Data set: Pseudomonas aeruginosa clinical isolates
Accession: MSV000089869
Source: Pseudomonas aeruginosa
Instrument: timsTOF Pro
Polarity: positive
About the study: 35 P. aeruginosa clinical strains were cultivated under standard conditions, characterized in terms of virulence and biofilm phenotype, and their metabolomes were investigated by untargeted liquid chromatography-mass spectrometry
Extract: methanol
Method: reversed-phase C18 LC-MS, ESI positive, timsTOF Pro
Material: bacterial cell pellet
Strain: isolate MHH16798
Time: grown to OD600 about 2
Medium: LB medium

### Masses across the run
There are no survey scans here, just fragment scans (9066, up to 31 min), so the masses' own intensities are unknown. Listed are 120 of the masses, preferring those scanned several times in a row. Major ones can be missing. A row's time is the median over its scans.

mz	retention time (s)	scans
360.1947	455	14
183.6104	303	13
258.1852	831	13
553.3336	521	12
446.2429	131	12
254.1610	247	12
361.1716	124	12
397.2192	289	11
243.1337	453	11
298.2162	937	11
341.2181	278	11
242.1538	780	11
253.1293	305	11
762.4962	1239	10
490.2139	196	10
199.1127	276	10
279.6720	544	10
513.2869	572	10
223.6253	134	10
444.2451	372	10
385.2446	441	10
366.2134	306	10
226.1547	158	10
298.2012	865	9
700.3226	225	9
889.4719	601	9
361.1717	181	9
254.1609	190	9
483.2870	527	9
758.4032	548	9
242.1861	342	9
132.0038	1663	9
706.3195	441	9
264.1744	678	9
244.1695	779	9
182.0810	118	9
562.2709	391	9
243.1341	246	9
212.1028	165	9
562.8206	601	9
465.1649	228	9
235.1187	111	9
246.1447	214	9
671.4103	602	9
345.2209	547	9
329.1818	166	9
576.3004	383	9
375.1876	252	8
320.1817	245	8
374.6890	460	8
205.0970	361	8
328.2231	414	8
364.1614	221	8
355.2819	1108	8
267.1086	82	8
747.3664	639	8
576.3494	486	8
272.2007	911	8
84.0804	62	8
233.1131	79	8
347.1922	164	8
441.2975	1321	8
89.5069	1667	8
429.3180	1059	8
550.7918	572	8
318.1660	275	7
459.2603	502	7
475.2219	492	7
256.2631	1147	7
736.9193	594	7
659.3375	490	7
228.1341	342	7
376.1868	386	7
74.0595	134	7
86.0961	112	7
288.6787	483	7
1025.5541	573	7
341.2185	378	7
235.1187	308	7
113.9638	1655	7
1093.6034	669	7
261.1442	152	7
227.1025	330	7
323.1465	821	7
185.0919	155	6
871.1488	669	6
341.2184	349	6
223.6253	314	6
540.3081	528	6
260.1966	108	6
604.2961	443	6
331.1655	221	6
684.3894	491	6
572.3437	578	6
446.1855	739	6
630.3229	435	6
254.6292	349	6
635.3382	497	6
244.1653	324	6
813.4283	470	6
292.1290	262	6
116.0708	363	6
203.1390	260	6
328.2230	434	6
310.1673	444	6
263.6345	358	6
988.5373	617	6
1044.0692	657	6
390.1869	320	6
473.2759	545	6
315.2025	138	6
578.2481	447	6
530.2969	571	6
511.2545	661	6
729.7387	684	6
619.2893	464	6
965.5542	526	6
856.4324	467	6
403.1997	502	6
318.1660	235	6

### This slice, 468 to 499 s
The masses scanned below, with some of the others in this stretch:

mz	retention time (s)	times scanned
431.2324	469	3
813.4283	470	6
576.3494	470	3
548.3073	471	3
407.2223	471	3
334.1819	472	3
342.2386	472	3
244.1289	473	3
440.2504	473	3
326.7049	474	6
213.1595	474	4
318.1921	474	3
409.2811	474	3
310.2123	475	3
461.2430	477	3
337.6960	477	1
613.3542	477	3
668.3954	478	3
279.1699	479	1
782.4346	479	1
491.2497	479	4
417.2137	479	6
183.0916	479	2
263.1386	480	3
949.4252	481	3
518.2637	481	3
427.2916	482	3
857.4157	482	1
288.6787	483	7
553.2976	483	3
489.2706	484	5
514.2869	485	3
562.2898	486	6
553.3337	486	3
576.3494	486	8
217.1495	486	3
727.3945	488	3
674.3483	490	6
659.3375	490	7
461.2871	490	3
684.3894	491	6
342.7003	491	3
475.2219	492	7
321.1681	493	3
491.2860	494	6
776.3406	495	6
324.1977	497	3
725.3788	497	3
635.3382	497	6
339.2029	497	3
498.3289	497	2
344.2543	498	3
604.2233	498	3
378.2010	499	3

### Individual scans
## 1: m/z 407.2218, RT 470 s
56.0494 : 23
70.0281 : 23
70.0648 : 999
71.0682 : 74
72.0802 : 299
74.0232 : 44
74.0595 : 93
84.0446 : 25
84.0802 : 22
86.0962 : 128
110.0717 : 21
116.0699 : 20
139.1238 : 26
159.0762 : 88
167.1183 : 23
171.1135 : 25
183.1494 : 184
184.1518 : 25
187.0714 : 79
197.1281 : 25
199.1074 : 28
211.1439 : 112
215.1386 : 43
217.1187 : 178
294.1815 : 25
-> By mass alone: 159.0762 C6H11N2O3+, 86.0962 C5H12N+, 74.0595 C3H8NO+, 70.0648 C4H8N+.

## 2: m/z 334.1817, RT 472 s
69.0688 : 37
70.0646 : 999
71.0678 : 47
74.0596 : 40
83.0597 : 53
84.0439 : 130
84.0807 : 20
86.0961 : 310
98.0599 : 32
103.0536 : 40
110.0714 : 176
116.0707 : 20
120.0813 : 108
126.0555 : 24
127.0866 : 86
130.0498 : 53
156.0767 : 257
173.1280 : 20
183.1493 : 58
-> By mass alone: 130.0498 C5H8NO3+, 127.0866 C6H11N2O+, 120.0813 C8H10N+, 110.0714 C5H8N3+, 86.0961 C5H12N+, 84.0439 C4H6NO+, 70.0646 C4H8N+.

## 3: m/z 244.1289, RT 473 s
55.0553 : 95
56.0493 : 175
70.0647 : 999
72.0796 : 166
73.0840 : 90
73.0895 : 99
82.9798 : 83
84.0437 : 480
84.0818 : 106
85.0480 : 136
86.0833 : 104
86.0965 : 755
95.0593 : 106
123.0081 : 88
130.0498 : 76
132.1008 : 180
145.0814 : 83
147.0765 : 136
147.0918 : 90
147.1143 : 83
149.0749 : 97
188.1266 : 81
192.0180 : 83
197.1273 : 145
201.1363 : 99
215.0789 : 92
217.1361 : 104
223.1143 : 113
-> Best ion formula, uncertain: C10H18N3O4+. Likely class: Carboxylic acids and derivatives.
Assigned peaks:
56.0493 C3H6N+
70.0647 C4H8N+
84.0437 C4H6NO+
86.0965 C5H12N+
130.0498 C5H8NO3+
147.0765 C5H11N2O3+
147.0918 C9H11N2+
Possible structures for C10H17N3O4 [M+H]+ (probability):
Pro-Gln, NC(=O)CCC(NC(=O)C1CCCN1)C(=O)O, p=9%
Prolyl-Gamma-glutamate, NC(CCC(=O)NC(=O)C1CCCN1)C(=O)O, p=3%
none of these, p=88%

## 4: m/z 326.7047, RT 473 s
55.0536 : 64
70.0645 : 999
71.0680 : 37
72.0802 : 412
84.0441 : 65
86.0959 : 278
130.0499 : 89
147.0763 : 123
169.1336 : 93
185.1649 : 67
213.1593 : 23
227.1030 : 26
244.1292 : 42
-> By mass alone: 86.0959 C5H12N+, 84.0441 C4H6NO+, 72.0802 C4H10N+, 70.0645 C4H8N+.

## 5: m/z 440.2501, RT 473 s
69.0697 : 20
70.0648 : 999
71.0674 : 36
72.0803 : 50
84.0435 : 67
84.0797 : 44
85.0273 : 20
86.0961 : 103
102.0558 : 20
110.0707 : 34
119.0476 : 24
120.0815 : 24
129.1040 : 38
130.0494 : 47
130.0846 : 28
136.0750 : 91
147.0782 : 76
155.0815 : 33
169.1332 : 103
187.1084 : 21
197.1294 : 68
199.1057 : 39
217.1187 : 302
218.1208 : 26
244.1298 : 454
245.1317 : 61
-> Ion C20H34N5O6+, likely [M+H]+ of C20H33N5O6; structure open. Likely class: Polypeptides.
Assigned peaks:
70.0648 C4H8N+
72.0803 C4H10N+
84.0435 C4H6NO+
86.0961 C5H12N+
130.0494 C5H8NO3+
136.0750 C8H10NO+
169.1332 C9H17N2O+
197.1294 C10H17N2O2+
217.1187 C9H17N2O4+
244.1298 C10H18N3O4+
Possible structures for C20H33N5O6 [M+H]+ (probability):
CC(C)C(NC(=O)C1CCCN1)C(=O)N1CCCC1C(=O)NC(CCC(N)=O)C(=O)O (in silico), p=16%
CC(C)C(N)C(=O)N1CCCC1C(=O)N1CCCC1C(=O)NC(CCC(N)=O)C(=O)O (in silico), p=3%
none of these, p=81%

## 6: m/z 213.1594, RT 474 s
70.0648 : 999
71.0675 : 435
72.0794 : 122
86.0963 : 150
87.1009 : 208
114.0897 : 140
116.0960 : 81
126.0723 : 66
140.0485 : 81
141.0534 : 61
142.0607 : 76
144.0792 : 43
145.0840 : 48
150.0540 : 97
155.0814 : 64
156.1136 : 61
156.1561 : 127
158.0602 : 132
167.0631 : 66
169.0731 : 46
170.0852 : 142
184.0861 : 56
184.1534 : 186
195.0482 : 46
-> Composition C11H21N2O2+; not identified further.

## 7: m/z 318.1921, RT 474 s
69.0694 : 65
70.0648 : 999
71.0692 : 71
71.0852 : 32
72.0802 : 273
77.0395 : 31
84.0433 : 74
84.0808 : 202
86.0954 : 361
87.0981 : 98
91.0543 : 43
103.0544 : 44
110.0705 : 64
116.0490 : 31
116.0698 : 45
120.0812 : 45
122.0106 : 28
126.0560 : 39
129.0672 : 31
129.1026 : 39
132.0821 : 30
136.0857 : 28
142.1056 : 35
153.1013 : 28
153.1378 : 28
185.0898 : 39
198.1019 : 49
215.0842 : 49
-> By mass alone: 84.0808 C5H10N+, 70.0648 C4H8N+, 69.0694 C5H9+.

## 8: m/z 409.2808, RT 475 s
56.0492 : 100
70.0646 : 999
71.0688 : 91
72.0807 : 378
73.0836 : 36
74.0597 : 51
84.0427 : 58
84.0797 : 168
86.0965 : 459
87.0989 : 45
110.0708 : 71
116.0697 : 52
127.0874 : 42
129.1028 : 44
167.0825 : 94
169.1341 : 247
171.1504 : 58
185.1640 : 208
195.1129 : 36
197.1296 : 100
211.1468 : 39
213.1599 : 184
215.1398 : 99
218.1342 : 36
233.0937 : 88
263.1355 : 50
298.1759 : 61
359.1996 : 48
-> Best ion formula, uncertain: C21H37N4O4+. Another ion of the same compound would help confirm this.
Assigned peaks:
56.0492 C3H6N+
70.0646 C4H8N+
72.0807 C4H10N+
74.0597 C3H8NO+
86.0965 C5H12N+
110.0708 C5H8N3+
116.0697 C5H10NO2+
127.0874 C6H11N2O+
129.1028 C6H13N2O+
167.0825 C8H11N2O2+
169.1341 C9H17N2O+
185.1640 C10H21N2O+
213.1599 C11H21N2O2+
215.1398 C10H19N2O3+
298.1759 C14H24N3O4+

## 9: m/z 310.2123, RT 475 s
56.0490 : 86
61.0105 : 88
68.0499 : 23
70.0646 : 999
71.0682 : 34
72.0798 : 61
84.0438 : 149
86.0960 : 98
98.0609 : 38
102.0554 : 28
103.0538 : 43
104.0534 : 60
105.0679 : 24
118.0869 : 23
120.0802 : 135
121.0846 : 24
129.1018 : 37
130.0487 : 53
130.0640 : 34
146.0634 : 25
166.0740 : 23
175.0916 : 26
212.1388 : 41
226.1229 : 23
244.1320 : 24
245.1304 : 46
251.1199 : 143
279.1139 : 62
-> Best ion formula, uncertain: C16H28N3O3+.
Assigned peaks:
56.0490 C3H6N+
70.0646 C4H8N+
84.0438 C4H6NO+
86.0960 C5H12N+
103.0538 C8H7+
120.0802 C8H10N+
212.1388 C10H18N3O2+

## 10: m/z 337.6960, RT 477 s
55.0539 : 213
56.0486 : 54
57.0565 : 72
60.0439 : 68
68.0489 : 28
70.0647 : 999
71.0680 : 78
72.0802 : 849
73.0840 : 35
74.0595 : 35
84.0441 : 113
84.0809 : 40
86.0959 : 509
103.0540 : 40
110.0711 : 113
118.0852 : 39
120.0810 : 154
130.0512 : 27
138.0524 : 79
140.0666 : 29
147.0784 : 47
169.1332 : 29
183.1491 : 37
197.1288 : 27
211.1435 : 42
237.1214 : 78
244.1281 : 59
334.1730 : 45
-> By mass alone: 120.0810 C8H10N+, 110.0711 C5H8N3+, 86.0959 C5H12N+, 84.0441 C4H6NO+, 72.0802 C4H10N+, 70.0647 C4H8N+, 60.0439 C2H6NO+, 55.0539 C4H7+.

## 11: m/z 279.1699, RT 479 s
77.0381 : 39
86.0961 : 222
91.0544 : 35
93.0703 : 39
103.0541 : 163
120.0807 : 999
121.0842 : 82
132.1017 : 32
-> Tentatively H-Phe-Leu-OH, CC(C)CC(NC(=O)C(N)Cc1ccccc1)C(=O)O or a related isomer (C15H22N2O3, [M+H]+). Likely class: Carboxylic acids and derivatives.
Assigned peaks:
86.0961 C5H12N+
103.0541 C8H7+
120.0807 C8H10N+

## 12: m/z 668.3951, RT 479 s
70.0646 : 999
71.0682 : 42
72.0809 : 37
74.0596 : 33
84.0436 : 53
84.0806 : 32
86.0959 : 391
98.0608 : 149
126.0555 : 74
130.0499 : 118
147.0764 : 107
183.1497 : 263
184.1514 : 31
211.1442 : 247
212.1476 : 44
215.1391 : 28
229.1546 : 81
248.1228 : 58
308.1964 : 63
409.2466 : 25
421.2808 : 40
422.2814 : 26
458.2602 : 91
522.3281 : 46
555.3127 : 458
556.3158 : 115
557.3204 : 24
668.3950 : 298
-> Tentatively CCC(C)C(N)C(=O)N1CCCC1C(=O)N1CCCC1C(=O)NC(CC(C)C)C(=O)NC(C(=O)NC(CCC(N)=O)C(=O)O)C(C)O or a related isomer (C31H53N7O9, [M+H]+).
Assigned peaks:
70.0646 C4H8N+
84.0436 C4H6NO+
86.0959 C5H12N+
98.0608 C5H8NO+
126.0555 C6H8NO2+
130.0499 C5H8NO3+
147.0764 C5H11N2O3+
183.1497 C10H19N2O+
211.1442 C11H19N2O2+
229.1546 C11H21N2O3+
308.1964 C16H26N3O3+
458.2602 C20H36N5O7+
522.3281 C26H44N5O6+
555.3127 C25H43N6O8+
668.3950 C31H54N7O9+ precursor
Possible structures for C31H53N7O9 [M+H]+ (probability):
CCC(C)C(N)C(=O)N1CCCC1C(=O)N1CCCC1C(=O)NC(CC(C)C)C(=O)NC(C(=O)NC(CCC(N)=O)C(=O)O)C(C)O, p=20%
none of these, p=80%

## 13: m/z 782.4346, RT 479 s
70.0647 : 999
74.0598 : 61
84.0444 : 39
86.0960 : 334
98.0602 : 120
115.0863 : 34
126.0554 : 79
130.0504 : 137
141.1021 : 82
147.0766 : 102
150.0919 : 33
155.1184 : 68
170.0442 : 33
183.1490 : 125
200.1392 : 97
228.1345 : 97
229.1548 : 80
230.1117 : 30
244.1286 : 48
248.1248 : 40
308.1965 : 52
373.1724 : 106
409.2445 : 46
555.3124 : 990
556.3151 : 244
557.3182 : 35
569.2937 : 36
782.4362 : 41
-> By mass alone: 155.1184 C8H15N2O+, 147.0766 C5H11N2O3+, 141.1021 C7H13N2O+, 130.0504 C5H8NO3+, 126.0554 C6H8NO2+, 98.0602 C5H8NO+, 86.0960 C5H12N+, 74.0598 C3H8NO+, 70.0647 C4H8N+.

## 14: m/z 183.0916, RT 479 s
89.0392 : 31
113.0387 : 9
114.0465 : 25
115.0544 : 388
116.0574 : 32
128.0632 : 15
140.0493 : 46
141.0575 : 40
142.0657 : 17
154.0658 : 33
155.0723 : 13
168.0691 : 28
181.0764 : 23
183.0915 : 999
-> Likely Harman, Cc1nccc2c1[nH]c1ccccc12 (C12H10N2, [M+H]+).
Assigned peaks:
89.0392 C7H5+
115.0544 C9H7+
140.0493 C10H6N+
141.0575 C10H7N+•
142.0657 C10H8N+
154.0658 C11H8N+
183.0915 C12H11N2+ precursor
Possible structures for C12H10N2 [M+H]+ (probability):
Harman, Cc1nccc2c1[nH]c1ccccc12, p=81%
none of these, p=19%

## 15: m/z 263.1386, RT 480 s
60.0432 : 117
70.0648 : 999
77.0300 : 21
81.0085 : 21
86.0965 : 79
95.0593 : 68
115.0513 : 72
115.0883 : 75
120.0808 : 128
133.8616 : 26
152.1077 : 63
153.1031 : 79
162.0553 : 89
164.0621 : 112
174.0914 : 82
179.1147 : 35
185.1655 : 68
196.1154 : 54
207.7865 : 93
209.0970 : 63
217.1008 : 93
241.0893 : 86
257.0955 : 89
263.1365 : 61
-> Ion C14H19N2O3+, likely [M+H]+ of C14H18N2O3; structure open.
Assigned peaks:
70.0648 C4H8N+
86.0965 C5H12N+
120.0808 C8H10N+
152.1077 C9H14NO+
153.1031 C8H13N2O+
162.0553 C9H8NO2+
164.0621 C13H8+•
174.0914 C11H12NO+
263.1365 C14H19N2O3+ precursor
Possible structures for C14H18N2O3 [M+H]+ (probability):
Prolylyphenylalanine, O=C(O)C(Cc1ccccc1)NC(=O)C1CCCN1, p=36%
none of these, p=64%

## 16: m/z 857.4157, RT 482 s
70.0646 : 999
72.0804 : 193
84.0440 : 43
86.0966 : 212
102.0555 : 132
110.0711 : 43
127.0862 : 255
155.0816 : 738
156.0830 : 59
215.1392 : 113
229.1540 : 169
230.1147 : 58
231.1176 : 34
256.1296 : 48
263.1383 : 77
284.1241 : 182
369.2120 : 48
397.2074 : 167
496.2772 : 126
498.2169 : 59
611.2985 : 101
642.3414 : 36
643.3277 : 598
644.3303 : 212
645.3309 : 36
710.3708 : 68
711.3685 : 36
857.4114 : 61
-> By mass alone: 155.0816 C7H11N2O2+, 127.0862 C6H11N2O+, 102.0555 C4H8NO2+, 86.0966 C5H12N+, 72.0804 C4H10N+, 70.0646 C4H8N+.

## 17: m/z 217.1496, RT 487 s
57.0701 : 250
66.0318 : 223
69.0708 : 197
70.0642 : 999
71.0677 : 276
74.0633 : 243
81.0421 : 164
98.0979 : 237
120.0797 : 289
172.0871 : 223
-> No confident match or formula.

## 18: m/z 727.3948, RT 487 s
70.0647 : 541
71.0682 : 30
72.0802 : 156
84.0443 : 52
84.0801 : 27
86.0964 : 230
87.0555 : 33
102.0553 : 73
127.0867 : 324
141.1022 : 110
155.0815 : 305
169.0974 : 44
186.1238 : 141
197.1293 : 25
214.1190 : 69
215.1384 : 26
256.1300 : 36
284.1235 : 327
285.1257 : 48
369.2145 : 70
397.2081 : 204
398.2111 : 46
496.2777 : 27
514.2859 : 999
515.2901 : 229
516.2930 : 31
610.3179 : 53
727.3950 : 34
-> By mass alone: 155.0815 C7H11N2O2+, 141.1022 C7H13N2O+, 127.0867 C6H11N2O+, 102.0553 C4H8NO2+, 86.0964 C5H12N+, 84.0443 C4H6NO+, 72.0802 C4H10N+, 70.0647 C4H8N+.

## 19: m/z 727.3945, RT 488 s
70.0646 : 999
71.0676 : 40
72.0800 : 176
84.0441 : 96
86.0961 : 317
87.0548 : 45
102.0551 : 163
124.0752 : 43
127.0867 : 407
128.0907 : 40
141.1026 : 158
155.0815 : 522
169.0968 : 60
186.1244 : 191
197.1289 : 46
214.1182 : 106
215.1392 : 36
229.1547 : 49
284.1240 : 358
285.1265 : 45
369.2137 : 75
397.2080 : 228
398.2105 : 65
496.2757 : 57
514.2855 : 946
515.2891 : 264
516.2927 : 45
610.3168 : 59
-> By mass alone: 155.0815 C7H11N2O2+, 141.1026 C7H13N2O+, 127.0867 C6H11N2O+, 102.0551 C4H8NO2+, 86.0961 C5H12N+, 84.0441 C4H6NO+, 70.0646 C4H8N+.

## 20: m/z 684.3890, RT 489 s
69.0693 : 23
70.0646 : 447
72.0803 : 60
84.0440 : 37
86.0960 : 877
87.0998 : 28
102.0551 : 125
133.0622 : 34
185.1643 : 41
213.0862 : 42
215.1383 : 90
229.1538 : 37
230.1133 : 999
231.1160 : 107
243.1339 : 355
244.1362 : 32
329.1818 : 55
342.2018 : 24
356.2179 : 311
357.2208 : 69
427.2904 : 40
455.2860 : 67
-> Ion C31H54N7O10+, likely [M+H]+ of C31H53N7O10; structure open. Likely class: Carboxylic acids and derivatives.
Assigned peaks:
70.0646 C4H8N+
72.0803 C4H10N+
86.0960 C5H12N+
102.0551 C4H8NO2+
185.1643 C10H21N2O+
213.0862 C9H13N2O4+
215.1383 C10H19N2O3+
230.1133 C9H16N3O4+
243.1339 C11H19N2O4+
356.2179 C17H30N3O5+

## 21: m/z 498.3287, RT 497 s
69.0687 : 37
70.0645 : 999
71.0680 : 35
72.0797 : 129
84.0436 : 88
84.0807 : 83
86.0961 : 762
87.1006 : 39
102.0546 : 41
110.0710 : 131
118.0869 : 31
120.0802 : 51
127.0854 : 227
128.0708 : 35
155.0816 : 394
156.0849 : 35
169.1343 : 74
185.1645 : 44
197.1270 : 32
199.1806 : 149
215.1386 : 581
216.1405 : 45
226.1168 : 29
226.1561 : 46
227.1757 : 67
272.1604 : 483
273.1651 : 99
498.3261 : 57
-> Ion C24H44N5O6+, likely [M+H]+ of C24H43N5O6; structure open. Likely class: Polypeptides.
Assigned peaks:
70.0645 C4H8N+
84.0436 C4H6NO+
84.0807 C5H10N+
86.0961 C5H12N+
102.0546 C4H8NO2+
110.0710 C5H8N3+
120.0802 C8H10N+
155.0816 C7H11N2O2+
169.1343 C9H17N2O+
185.1645 C10H21N2O+
199.1806 C11H23N2O+
215.1386 C10H19N2O3+
227.1757 C12H23N2O2+
272.1604 C12H22N3O4+
498.3261 C24H44N5O6+ precursor
Possible structures for C24H43N5O6 [M+H]+ (probability):
CC(C)CC(N)C(=O)NC(CC(C)C)C(=O)NCC(=O)N1CCCC1C(=O)NC(C(=O)O)C(C)C (in silico), p=8%
CCC(C)C(N)C(=O)NC(CC(C)C)C(=O)NCC(=O)N1CCCC1C(=O)NC(C(=O)O)C(C)C (in silico), p=3%
none of these, p=89%

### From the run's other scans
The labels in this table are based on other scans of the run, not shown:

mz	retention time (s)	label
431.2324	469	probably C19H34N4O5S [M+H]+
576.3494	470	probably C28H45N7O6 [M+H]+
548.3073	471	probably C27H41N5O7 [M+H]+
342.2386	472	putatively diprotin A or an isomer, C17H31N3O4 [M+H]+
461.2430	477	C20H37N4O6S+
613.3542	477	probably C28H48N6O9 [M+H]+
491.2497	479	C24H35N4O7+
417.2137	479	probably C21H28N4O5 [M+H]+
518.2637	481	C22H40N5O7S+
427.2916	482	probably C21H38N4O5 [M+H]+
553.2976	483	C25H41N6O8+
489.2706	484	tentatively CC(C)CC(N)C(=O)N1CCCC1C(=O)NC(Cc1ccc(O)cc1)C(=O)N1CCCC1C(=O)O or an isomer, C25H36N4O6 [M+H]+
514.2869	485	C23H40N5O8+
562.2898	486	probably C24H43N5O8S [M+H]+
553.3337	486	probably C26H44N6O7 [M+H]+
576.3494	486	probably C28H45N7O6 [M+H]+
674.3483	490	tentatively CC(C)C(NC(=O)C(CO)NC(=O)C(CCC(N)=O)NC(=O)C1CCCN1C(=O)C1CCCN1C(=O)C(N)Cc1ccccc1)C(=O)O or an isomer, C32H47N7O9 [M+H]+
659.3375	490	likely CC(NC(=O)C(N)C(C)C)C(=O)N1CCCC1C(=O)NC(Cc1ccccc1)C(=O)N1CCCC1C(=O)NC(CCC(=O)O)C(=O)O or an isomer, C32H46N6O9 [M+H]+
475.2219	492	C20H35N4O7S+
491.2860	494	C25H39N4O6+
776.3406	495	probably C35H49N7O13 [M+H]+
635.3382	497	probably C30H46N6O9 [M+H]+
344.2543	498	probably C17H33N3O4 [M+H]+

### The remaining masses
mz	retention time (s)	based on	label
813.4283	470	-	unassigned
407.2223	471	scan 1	unassigned
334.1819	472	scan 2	unassigned
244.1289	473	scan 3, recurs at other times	tentatively C10H18N3O4+ (perhaps background, or a peak's tail)
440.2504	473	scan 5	probably C20H33N5O6 [M+H]+
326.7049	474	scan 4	unassigned
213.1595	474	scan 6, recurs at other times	probably C11H21N2O2+ (perhaps background, or a peak's tail)
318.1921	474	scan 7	unassigned
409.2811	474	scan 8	tentatively C21H37N4O4+
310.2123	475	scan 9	tentatively C16H28N3O3+
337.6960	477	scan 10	unassigned
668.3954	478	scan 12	tentatively CCC(C)C(N)C(=O)N1CCCC1C(=O)N1CCCC1C(=O)NC(CC(C)C)C(=O)NC(C(=O)NC(CCC(N)=O)C(=O)O)C(C)O or an isomer, C31H53N7O9 [M+H]+
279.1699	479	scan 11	tentatively H-Phe-Leu-OH or an isomer, C15H22N2O3 [M+H]+
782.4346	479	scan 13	unassigned
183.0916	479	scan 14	likely Harman, C12H10N2 [M+H]+
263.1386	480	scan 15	probably C14H18N2O3 [M+H]+
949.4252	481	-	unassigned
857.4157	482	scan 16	unassigned
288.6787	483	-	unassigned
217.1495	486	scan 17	unassigned
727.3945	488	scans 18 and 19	unassigned
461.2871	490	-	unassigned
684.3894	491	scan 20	probably C31H53N7O10 [M+H]+
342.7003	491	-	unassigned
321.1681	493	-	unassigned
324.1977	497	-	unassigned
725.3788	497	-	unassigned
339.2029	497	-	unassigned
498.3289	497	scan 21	probably C24H43N5O6 [M+H]+
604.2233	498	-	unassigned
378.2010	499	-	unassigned